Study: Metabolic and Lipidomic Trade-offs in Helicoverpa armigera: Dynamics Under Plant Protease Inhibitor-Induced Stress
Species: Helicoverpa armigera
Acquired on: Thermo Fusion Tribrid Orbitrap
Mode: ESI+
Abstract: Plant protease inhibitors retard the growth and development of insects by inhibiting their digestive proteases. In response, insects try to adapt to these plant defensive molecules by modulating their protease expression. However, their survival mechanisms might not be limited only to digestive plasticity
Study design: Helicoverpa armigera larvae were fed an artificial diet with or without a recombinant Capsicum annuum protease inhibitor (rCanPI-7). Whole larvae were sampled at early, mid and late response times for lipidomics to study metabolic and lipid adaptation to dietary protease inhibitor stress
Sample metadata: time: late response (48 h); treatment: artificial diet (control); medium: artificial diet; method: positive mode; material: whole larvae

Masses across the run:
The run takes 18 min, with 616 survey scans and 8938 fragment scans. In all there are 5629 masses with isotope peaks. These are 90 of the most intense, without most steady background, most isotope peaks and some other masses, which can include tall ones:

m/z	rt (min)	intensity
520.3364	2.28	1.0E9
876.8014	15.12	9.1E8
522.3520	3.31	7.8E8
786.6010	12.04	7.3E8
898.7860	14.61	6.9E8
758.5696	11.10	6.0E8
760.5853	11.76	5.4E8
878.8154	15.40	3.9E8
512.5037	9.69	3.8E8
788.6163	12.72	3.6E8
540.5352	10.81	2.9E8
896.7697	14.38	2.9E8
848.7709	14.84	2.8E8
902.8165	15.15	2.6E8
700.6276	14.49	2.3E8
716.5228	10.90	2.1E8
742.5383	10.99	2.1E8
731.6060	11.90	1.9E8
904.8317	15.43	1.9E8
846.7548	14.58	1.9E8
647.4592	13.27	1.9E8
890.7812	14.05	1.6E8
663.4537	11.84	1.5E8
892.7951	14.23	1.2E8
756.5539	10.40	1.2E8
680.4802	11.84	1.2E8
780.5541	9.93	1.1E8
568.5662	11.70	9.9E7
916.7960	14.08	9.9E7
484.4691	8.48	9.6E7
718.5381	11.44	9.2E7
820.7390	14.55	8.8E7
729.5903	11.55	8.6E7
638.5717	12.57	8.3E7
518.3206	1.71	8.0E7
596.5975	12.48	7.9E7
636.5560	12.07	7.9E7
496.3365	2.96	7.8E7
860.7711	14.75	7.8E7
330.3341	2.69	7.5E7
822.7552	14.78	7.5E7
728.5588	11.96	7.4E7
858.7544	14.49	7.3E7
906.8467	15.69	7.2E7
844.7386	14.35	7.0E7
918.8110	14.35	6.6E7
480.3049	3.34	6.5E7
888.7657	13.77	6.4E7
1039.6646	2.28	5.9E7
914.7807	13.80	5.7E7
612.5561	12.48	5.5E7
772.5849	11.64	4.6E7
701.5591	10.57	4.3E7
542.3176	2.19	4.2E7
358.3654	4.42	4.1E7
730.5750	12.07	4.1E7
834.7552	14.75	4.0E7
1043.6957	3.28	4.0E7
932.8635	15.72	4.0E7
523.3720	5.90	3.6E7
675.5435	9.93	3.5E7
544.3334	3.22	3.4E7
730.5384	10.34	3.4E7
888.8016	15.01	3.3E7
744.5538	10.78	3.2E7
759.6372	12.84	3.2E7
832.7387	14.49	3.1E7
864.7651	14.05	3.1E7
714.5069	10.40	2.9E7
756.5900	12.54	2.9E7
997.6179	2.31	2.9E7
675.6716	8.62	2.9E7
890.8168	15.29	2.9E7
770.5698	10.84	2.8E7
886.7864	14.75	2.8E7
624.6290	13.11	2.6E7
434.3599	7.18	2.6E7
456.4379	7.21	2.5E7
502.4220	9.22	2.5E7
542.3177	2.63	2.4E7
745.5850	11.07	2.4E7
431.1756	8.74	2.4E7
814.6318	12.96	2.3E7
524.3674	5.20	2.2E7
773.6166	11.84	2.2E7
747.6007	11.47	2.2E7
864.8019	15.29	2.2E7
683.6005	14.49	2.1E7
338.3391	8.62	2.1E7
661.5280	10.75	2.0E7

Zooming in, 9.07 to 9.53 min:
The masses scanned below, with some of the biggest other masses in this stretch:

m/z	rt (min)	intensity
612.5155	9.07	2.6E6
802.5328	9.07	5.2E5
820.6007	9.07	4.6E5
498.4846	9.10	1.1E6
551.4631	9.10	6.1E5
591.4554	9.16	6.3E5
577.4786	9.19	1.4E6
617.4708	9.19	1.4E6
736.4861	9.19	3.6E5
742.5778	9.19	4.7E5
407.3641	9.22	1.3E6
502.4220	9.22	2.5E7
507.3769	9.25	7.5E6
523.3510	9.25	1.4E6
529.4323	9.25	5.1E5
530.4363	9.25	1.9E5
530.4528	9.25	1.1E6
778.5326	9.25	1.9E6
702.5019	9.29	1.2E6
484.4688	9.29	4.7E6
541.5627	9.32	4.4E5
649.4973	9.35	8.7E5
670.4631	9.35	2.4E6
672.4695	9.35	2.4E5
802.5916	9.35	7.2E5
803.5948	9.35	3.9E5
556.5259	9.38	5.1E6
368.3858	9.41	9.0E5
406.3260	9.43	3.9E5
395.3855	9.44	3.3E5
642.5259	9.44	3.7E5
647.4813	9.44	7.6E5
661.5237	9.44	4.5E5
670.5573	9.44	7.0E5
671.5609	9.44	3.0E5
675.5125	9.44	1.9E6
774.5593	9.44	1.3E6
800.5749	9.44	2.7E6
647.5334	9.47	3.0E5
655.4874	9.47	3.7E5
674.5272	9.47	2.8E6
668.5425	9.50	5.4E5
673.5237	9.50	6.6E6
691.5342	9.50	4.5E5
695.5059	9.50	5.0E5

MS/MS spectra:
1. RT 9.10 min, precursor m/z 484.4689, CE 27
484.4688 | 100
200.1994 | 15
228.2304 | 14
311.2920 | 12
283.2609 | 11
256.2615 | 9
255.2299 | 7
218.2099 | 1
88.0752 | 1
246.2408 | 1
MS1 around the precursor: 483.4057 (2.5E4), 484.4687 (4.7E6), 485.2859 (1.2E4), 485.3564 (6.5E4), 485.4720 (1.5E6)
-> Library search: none. Candidate ion formulas, none certain: C30H62NO3+ 0.59. If right, neutral C30H61NO3, [M+H]+. Assuming C30H62NO3+: fragment formulas: 311.2920 C20H39O2+, 283.2609 C18H35O2+, 256.2615 C16H34NO+, 255.2299 C16H31O2+, 228.2304 C14H30NO+, 200.1994 C12H26NO+.

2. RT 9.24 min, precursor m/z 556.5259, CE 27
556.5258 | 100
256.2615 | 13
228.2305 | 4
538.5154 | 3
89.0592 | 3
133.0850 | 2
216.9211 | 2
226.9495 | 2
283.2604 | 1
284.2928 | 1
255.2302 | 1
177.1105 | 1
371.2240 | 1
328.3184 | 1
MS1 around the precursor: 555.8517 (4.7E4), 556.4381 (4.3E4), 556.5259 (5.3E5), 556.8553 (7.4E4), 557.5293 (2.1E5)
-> Likely the lipid Cer 34:0;O3 (C34H69NO4, [M+H]+). Confidence 0.73.
Assigned peaks: 228.2305 C14H30NO+; 255.2302 C16H31O2+; 256.2615 C16H34NO+; 283.2604 C18H35O2+; 284.2928 C18H38NO+; 328.3184 C20H42NO2+; 538.5154 C34H68NO3+ (H2O lost); 556.5258 C34H70NO4+ precursor

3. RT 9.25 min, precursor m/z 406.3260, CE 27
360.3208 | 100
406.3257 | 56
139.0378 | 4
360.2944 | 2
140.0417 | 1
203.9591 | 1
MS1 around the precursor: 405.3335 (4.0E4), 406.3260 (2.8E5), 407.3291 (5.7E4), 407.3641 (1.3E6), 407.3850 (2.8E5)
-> Ion formula probably C23H45NNaO3+. A better scan would help confirm this. Confidence 0.87.
Assigned peaks: 360.3208 C22H43NNaO+ (CH2O2 lost); 406.3257 C23H45NNaO3+ precursor
Ranked candidates for C23H45NO3 [M+Na]+: Serinolamide A, CCCCCCCCCCCCCC=CCCC(=O)N(C)C(CO)COC (13%); 11-(dodecanoylamino)undecanoic acid, CCCCCCCCCCCC(=O)NCCCCCCCCCCC(=O)O (3%); something else (84%)

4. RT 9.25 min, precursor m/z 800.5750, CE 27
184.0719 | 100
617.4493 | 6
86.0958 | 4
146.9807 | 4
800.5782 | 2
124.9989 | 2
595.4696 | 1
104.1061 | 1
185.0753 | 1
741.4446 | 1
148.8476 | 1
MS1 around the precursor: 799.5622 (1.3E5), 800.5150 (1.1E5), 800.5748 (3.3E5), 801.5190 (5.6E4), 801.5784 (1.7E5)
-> Likely the lipid PC 36:3;O (C44H82NO9P, [M+H]+). Confidence 0.87.
Assigned peaks: 184.0719 C5H15NO4P+; 617.4493 C34H66O7P+; 800.5782 C44H83NO9P+ precursor

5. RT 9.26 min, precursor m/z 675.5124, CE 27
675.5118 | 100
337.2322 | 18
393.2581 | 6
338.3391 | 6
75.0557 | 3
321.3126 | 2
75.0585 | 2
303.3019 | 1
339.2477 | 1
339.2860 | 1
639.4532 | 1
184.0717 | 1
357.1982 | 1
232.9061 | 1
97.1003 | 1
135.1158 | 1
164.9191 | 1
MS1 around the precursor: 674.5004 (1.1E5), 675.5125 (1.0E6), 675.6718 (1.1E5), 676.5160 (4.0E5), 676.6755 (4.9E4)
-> Ion formula probably C39H72NaO7+. Confidence 0.53.
Assigned peaks: 337.2322 C18H34NaO4+; 339.2477 C18H36NaO4+; 675.5118 C39H72NaO7+ precursor

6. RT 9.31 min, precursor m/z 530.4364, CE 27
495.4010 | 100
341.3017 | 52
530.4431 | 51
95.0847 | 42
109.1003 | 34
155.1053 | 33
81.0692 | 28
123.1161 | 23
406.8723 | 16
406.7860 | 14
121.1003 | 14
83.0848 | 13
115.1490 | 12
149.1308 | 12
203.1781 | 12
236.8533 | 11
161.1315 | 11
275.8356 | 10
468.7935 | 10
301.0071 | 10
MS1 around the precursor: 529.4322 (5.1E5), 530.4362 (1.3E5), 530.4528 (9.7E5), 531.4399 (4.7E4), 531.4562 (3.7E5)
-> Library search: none. No confident formula. Fragments with one fitting formula: 161.1315 C12H17+, 123.1161 C9H15+, 121.1003 C9H13+, 109.1003 C8H13+, 95.0847 C7H11+, 83.0848 C6H11+, 81.0692 C6H9+. The spectrum may be mixed.

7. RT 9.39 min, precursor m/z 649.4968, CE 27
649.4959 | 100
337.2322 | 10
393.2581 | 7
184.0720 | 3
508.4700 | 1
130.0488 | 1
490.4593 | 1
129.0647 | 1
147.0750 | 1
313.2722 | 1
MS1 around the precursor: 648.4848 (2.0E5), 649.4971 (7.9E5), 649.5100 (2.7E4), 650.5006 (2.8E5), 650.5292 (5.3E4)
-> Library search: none. No confident formula. Fragments with one fitting formula: 147.0750 C5H11N2O3+, 130.0488 C5H8NO3+.

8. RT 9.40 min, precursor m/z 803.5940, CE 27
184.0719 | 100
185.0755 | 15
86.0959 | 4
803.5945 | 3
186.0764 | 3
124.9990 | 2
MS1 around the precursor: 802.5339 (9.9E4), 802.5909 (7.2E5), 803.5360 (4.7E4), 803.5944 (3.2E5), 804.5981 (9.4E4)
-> Likely the lipid PC 36:2;O (C44H84NO9P, [M+H]+). What was isolated is the M+1 isotope of that ion. Confidence 0.86.

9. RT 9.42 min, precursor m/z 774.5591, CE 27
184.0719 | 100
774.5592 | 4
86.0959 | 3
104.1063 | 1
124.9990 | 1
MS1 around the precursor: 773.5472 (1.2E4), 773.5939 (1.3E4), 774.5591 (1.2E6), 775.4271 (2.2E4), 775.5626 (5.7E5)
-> Likely the lipid PC 34:2;O (C42H80NO9P, [M+H]+). Confidence 0.86.
Assigned peaks: 184.0719 C5H15NO4P+; 774.5592 C42H81NO9P+ precursor

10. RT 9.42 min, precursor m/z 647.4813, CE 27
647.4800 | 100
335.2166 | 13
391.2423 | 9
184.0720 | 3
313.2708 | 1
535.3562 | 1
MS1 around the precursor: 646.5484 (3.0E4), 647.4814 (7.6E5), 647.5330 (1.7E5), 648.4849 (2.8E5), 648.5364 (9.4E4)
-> Likely formula C37H68O7 ([M+Na]+, ion C37H68NaO7+). Confidence 0.75. Likely class: Glycerolipids. A better scan would help confirm this.
Assigned peaks: 313.2708 C19H37O3+; 335.2166 C18H32NaO4+; 391.2423 C21H36NaO5+; 535.3562 C29H52NaO7+; 647.4800 C37H68NaO7+ precursor

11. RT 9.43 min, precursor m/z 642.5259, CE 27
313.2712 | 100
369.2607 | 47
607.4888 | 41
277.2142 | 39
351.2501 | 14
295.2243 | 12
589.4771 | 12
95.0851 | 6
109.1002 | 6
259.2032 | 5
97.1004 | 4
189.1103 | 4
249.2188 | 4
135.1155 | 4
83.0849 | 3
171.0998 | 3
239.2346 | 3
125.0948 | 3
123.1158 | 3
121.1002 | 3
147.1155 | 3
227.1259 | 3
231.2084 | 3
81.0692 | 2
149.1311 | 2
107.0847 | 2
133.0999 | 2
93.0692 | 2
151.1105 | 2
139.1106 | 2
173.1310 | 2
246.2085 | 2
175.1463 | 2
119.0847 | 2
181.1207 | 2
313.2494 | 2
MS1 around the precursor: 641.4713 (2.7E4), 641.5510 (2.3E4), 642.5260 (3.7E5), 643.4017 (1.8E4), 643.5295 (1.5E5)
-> Appears at about the same time as scan 10, and the two masses fit one molecule, C37H68O7, as [M+Na]+ there and [M+NH4]+ here. The ion is then C37H72NO7+.
Assigned peaks: 95.0851 C7H11+; 97.1004 C7H13+; 109.1002 C8H13+; 189.1103 C9H17O4+; 259.2032 C18H27O+; 277.2142 C18H29O2+; 295.2243 C18H31O3+; 313.2712 C19H37O3+; 351.2501 C21H35O4+; 369.2607 C21H37O5+; 589.4771 C37H65O5+ (2 H2O + NH3 lost); 607.4888 C37H67O6+ (H2O + NH3 lost)

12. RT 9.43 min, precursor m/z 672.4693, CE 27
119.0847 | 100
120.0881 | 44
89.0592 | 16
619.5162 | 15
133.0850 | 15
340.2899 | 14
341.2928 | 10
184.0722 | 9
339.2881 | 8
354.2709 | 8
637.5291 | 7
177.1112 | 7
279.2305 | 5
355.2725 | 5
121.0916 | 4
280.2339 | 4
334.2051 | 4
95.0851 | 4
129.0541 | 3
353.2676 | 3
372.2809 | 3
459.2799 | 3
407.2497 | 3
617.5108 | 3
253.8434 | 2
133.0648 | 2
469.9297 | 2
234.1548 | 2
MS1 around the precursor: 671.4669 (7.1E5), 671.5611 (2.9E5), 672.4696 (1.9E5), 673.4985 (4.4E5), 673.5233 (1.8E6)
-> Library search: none. No confident formula. Fragments with one fitting formula: 119.0847 C9H11+, 89.0592 C4H9O2+. Often a marker: 89.0592 (polyethylene glycol unit); isomers are possible.

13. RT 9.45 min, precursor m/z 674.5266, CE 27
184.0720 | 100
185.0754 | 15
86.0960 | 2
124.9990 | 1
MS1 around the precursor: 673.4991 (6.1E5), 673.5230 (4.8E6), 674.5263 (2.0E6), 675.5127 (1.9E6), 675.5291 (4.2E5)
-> Lipid SM 32:2;O2 (C37H73N2O6P, [M+H]+); chains and positions are not fixed. What was isolated is the M+1 isotope of that ion. Confidence 0.93.

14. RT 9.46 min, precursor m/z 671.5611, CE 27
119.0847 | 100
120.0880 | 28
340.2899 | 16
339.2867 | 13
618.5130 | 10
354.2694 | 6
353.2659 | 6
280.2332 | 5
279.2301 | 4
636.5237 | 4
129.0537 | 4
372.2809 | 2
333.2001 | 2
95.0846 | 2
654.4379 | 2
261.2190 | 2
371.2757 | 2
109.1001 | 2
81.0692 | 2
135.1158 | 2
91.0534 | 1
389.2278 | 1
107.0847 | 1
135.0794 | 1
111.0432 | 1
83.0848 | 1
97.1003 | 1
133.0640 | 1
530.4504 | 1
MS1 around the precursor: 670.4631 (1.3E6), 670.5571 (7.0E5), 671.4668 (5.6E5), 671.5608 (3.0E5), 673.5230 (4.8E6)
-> Ion formula probably C39H76NO7+. The spectrum may be mixed.

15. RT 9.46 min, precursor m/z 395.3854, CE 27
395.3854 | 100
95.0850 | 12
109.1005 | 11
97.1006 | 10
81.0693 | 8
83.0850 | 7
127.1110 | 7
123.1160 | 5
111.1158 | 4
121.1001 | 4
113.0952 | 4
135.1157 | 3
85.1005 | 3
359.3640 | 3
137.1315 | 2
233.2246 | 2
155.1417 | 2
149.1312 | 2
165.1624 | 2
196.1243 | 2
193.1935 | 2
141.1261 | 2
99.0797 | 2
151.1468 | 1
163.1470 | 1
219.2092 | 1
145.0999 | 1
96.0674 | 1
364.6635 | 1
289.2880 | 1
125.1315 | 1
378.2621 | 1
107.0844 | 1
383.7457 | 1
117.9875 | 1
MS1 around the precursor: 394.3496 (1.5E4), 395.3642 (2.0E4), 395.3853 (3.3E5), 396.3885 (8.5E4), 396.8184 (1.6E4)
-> Tentatively the lipid FA 26:1 (C26H50O2, [M+H]+). Confidence 0.67.
Assigned peaks: 81.0693 C6H9+; 83.0850 C6H11+; 85.1005 C6H13+; 95.0850 C7H11+; 97.1006 C7H13+; 99.0797 C6H11O+; 107.0844 C8H11+; 109.1005 C8H13+; 111.1158 C8H15+; 113.0952 C7H13O+; 121.1001 C9H13+; 123.1160 C9H15+; 125.1315 C9H17+; 127.1110 C8H15O+; 135.1157 C10H15+; 137.1315 C10H17+; 141.1261 C9H17O+; 149.1312 C11H17+; 151.1468 C11H19+; 155.1417 C10H19O+; 163.1470 C12H19+; 165.1624 C12H21+; 193.1935 C14H25+; 359.3640 C26H47+ (2 H2O lost); 395.3854 C26H51O2+ precursor

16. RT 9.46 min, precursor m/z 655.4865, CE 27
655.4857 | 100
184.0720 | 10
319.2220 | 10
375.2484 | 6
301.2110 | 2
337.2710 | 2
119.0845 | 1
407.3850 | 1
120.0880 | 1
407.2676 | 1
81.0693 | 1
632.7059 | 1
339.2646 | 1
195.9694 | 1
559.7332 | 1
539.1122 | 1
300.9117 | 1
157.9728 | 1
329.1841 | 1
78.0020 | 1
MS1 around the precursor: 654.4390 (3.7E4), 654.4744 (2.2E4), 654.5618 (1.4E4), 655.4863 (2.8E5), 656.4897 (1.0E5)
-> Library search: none. No confident formula. Fragments with one fitting formula: 119.0845 C9H11+, 81.0693 C6H9+.

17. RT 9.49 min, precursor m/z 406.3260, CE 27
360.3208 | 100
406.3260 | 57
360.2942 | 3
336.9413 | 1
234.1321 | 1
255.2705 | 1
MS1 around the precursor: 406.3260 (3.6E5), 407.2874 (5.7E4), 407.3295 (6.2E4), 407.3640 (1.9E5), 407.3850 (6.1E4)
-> The ion is C23H45NNaO3+. A better scan would help confirm this. Confidence 0.90.
Assigned peaks: 360.3208 C22H43NNaO+ (CH2O2 lost); 406.3260 C23H45NNaO3+ precursor
Ranked candidates for C23H45NO3 [M+Na]+: Serinolamide A, CCCCCCCCCCCCCC=CCCC(=O)N(C)C(CO)COC (21%); 11-(dodecanoylamino)undecanoic acid, CCCCCCCCCCCC(=O)NCCCCCCCCCCC(=O)O (3%); something else (76%)

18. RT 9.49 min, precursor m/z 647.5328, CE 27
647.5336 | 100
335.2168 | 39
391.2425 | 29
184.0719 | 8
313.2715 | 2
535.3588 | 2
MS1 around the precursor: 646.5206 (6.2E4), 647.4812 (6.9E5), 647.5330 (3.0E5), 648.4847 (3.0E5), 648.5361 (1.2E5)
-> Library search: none. No confident formula. The spectrum may be mixed.

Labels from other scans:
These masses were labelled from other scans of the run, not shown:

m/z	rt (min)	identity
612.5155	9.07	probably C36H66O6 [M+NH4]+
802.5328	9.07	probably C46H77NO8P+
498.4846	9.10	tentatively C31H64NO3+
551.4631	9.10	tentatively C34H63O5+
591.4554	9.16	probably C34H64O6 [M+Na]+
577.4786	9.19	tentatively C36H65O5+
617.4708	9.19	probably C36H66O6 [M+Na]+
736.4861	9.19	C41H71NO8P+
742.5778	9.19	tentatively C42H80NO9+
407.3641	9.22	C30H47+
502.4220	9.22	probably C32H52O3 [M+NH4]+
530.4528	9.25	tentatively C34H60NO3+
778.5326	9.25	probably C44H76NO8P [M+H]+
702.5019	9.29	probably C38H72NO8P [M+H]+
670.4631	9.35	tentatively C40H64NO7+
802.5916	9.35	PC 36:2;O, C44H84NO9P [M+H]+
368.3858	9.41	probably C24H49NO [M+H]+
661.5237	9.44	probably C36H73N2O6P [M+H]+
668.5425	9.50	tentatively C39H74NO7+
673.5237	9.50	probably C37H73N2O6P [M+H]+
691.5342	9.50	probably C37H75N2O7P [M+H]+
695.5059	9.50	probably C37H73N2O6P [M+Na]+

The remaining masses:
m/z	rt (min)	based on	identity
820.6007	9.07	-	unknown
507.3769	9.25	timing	probably [M+Na]+ of the molecule that gives 502.4220 (C32H52O3)
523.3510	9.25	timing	probably [M+K]+ of the molecule that gives 502.4220 (C32H52O3)
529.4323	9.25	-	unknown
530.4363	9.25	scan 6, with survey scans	probably an isotope peak of 529.4323
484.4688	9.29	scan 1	unknown
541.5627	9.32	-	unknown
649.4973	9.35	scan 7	unknown
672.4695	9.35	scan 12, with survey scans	probably an isotope peak of 670.4631
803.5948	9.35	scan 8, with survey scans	probably an isotope peak of 802.5916
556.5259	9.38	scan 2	likely Cer 34:0;O3, C34H69NO4 [M+H]+
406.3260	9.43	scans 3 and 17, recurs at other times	tentatively C23H45NNaO3+ (perhaps background, or a peak's tail)
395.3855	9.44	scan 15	tentatively FA 26:1, C26H50O2 [M+H]+
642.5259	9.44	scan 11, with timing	probably [M+NH4]+ of the molecule that gives 647.4813 (C37H68O7)
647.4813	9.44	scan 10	probably C37H68O7 [M+Na]+
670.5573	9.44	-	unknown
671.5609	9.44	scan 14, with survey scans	probably an isotope peak of 670.5573
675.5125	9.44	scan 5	tentatively C39H72NaO7+
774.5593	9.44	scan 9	likely PC 34:2;O, C42H80NO9P [M+H]+
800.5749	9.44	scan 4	likely PC 36:3;O, C44H82NO9P [M+H]+
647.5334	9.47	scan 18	unknown
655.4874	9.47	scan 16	unknown
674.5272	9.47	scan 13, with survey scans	probably an isotope peak of 673.5237

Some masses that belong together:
- At 9.22 min, 3 masses probably come from one molecule, C32H52O3: 502.4220 [M+NH4]+, 507.3769 [M+Na]+ and 523.3510 [M+K]+.
- At 9.44 min, 2 masses probably come from one molecule, C37H68O7: 647.4813 [M+Na]+ and 642.5259 [M+NH4]+.